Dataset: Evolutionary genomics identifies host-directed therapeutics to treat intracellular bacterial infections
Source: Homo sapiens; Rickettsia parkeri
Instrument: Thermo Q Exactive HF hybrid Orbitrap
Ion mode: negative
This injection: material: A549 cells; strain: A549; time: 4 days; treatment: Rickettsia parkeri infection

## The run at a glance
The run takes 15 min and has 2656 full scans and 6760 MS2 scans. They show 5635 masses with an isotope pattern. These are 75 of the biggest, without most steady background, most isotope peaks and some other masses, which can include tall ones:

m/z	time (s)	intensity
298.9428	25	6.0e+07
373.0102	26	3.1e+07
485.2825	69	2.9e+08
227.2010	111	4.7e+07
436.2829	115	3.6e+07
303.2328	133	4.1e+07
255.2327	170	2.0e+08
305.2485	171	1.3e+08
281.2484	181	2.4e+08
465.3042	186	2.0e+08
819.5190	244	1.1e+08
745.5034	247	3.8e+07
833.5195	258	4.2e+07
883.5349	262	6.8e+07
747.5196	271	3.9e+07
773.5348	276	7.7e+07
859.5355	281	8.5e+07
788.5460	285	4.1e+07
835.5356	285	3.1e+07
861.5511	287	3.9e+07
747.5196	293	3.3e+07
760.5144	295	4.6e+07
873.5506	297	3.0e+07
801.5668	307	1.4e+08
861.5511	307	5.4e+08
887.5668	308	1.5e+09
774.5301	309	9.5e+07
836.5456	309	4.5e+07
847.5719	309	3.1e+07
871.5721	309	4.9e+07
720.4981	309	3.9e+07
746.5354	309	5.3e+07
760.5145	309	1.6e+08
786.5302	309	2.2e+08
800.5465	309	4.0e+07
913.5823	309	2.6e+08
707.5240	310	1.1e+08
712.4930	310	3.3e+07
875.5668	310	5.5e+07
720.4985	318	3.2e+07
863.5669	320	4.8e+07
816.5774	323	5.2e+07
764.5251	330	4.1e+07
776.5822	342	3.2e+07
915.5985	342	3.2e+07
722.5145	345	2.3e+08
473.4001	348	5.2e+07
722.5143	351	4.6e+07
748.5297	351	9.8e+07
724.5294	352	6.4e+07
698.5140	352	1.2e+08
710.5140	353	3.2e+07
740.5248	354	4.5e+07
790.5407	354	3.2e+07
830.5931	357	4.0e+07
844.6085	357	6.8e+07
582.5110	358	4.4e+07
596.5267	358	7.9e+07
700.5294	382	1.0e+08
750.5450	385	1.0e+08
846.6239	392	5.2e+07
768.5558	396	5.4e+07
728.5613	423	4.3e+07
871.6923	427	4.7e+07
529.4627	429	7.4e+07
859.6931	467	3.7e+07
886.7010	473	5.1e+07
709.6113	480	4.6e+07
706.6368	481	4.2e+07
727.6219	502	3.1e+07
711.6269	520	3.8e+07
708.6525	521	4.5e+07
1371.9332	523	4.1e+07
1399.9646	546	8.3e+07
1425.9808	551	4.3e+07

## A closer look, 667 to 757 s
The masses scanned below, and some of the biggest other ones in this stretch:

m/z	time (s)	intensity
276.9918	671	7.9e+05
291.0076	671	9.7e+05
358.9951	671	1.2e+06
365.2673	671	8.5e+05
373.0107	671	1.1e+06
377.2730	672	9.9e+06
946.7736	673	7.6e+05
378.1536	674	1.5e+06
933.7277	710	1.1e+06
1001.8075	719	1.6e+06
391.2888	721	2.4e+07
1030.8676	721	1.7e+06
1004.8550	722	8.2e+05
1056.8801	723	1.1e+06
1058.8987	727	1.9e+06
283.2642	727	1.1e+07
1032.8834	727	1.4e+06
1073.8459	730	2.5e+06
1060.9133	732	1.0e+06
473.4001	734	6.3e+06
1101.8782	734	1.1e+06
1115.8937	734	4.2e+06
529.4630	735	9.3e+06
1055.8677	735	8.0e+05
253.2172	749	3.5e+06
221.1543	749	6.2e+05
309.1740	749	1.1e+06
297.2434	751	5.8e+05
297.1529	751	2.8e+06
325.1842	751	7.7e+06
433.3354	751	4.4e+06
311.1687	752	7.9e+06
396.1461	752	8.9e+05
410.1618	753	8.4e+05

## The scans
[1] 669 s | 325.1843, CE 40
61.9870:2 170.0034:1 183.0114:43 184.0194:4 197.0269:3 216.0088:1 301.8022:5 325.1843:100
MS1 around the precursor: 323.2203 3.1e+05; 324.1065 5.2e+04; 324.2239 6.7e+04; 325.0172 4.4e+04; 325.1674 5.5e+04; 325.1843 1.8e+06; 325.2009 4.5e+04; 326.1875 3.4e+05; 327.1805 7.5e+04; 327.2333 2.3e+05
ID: [M-H]- of C18H30O3S; a weak lead is 4-dodecan-6-ylbenzenesulfonic acid, CCCCCCC(CCCCC)c1ccc(S(=O)(=O)O)cc1 or something close to it. Class: Benzene and substituted derivatives.

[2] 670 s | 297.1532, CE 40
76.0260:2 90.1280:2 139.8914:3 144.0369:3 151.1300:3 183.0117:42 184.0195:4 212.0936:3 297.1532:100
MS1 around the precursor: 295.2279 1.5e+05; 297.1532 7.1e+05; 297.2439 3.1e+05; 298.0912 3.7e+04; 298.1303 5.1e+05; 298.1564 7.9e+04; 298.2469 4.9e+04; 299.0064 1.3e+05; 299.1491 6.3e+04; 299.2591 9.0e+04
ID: Likely formula C16H26O3S ([M-H]-, ion C16H25O3S-). Class: Benzene and substituted derivatives. A better scan would help confirm this.
Chance of each structure for C16H26O3S [M-H]-:
- 4-decan-3-ylbenzenesulfonic acid, CCCCCCCC(CC)c1ccc(S(=O)(=O)O)cc1 0.17
- 4-decan-2-ylbenzenesulfonic acid, CCCCCCCCC(C)c1ccc(S(=O)(=O)O)cc1 0.06
- 4-decylbenzenesulfonic acid, CCCCCCCCCCc1ccc(S(=O)(=O)O)cc1 0.04
- 4-decan-5-ylbenzenesulfonic acid, CCCCCC(CCCC)c1ccc(S(=O)(=O)O)cc1 0.04
- C10-LAS, CCCCCCC(CCC)c1ccc(S(=O)(=O)O)cc1 0.03
- not listed 0.66

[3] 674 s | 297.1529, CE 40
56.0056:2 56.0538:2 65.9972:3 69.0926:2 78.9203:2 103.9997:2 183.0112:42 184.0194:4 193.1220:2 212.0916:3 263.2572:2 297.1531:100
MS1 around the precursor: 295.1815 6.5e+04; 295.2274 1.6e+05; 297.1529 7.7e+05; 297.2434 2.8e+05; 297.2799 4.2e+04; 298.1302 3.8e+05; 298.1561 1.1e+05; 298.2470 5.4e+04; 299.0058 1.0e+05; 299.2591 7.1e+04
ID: Likely metal adduct ion.

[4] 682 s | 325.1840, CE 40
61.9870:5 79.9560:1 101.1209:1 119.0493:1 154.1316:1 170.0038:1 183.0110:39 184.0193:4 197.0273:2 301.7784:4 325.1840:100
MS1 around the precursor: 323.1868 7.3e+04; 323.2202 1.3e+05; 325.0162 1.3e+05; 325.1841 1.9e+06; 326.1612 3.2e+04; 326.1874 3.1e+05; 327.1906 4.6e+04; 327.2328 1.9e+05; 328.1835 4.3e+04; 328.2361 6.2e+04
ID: The ion is C18H29O3S-. Class: Benzene and substituted derivatives.

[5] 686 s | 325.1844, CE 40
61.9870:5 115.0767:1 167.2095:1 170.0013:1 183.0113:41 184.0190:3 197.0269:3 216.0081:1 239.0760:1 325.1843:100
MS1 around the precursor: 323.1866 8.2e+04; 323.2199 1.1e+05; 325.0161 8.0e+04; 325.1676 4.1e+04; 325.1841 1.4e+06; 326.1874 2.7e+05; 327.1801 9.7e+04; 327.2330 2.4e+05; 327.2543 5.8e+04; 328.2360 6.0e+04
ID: The ion is C18H29O3S-. Class: Benzene and substituted derivatives.

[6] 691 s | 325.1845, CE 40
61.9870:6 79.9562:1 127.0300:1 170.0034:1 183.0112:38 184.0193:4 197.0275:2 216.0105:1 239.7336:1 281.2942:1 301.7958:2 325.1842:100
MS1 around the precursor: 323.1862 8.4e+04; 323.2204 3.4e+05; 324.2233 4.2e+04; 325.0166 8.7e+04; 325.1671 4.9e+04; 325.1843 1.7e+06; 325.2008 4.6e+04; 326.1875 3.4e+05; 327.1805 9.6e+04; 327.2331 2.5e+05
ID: The ion is C18H29O3S-. Class: Benzene and substituted derivatives.

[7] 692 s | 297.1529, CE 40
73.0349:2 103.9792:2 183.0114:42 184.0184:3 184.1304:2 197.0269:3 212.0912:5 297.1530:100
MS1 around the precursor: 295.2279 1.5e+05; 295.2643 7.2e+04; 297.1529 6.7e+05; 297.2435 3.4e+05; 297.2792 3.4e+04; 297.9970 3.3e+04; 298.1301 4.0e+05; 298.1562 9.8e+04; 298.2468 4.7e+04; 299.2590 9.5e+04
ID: Tentative composition C16H25O3S-. A better scan would help confirm this.
Chance of each structure for C16H26O3S [M-H]-:
- 4-decan-3-ylbenzenesulfonic acid, CCCCCCCC(CC)c1ccc(S(=O)(=O)O)cc1 0.15
- 4-(7-methylnonan-3-yl)benzenesulfonic acid, CCC(C)CCCC(CC)c1ccc(S(=O)(=O)O)cc1 0.03
- not listed 0.82

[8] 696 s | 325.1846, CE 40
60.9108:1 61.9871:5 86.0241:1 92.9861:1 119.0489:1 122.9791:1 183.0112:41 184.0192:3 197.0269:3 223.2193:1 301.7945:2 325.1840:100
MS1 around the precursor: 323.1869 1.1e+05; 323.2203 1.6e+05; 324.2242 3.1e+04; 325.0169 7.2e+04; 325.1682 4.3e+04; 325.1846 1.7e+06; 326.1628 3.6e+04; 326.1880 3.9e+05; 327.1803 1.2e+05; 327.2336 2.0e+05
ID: The ion is C18H29O3S-. Class: Benzene and substituted derivatives.

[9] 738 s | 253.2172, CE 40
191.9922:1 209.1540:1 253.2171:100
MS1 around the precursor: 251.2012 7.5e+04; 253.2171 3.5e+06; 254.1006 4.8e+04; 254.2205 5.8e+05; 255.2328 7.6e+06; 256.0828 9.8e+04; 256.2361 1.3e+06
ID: The ion is C16H29O2-.

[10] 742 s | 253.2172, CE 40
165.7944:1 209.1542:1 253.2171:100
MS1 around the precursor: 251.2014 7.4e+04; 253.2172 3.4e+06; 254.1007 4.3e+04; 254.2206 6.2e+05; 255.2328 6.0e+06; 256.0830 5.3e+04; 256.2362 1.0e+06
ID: The ion is C16H29O2-.

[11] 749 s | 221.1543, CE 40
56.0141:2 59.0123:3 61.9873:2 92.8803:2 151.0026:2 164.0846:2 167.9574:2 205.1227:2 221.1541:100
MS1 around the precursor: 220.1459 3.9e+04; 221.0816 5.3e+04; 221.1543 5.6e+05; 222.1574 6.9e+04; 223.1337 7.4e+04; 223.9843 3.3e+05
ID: Tentative composition C14H21O2-. A better scan would help confirm this.

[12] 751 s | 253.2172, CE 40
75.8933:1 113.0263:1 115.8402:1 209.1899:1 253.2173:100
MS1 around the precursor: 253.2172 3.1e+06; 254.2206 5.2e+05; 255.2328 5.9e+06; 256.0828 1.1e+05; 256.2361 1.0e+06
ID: Likely formula C16H30O2 ([M-H]-, ion C16H29O2-).

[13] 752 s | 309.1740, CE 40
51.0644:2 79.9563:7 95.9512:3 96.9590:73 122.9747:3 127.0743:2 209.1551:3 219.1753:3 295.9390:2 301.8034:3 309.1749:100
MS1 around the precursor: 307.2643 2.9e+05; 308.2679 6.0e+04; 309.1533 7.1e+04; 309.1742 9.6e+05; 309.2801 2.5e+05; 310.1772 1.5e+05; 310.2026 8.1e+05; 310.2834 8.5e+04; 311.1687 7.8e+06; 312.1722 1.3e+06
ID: [M-H]- of C14H30O5S; probably C12-ae1s (tentative), CCCCCCCCCCCCOCCOS(=O)(=O)O or a near isomer. Class: Organic sulfuric acids and derivatives. A better scan would help confirm this.

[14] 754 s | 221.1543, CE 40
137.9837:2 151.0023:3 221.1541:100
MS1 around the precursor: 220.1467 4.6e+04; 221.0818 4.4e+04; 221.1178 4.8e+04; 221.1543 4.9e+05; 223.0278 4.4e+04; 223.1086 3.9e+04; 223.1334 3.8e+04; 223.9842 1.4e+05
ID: Tentative composition C14H21O2-. A better scan would help confirm this.

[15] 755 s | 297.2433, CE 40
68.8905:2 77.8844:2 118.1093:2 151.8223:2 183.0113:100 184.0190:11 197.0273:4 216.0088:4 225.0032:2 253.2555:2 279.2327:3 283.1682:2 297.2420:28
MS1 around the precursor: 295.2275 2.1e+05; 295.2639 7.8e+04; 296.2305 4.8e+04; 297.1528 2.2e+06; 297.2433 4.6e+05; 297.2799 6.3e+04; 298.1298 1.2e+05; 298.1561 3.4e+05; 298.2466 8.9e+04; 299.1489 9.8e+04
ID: The ion is C18H33O3-. The spectrum may be mixed.

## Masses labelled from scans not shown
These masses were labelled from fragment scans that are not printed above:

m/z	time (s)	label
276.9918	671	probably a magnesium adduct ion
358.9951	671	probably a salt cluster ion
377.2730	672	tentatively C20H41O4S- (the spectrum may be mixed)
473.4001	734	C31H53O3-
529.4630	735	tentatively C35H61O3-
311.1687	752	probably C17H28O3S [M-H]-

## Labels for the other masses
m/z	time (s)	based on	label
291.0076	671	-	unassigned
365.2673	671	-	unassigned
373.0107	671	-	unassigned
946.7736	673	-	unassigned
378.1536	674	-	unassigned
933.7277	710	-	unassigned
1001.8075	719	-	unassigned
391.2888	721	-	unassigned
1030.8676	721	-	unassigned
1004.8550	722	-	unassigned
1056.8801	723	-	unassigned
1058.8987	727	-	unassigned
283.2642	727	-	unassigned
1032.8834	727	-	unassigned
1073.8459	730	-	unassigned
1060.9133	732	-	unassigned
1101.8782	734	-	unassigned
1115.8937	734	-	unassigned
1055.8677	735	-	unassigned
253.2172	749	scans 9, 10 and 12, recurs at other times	probably C16H30O2 [M-H]- (perhaps background, or a peak's tail)
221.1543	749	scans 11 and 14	tentatively C14H21O2-
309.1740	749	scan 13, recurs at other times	likely C12-ae1s (tentative) or an isomer, C14H30O5S [M-H]-, usually a lab contaminant (perhaps background, or a peak's tail)
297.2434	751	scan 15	probably C18H33O3- (the spectrum may be mixed)
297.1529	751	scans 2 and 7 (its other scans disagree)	probably C16H26O3S [M-H]-
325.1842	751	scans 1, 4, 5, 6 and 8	tentatively 4-dodecan-6-ylbenzenesulfonic acid or an isomer, C18H30O3S [M-H]-, usually a lab contaminant
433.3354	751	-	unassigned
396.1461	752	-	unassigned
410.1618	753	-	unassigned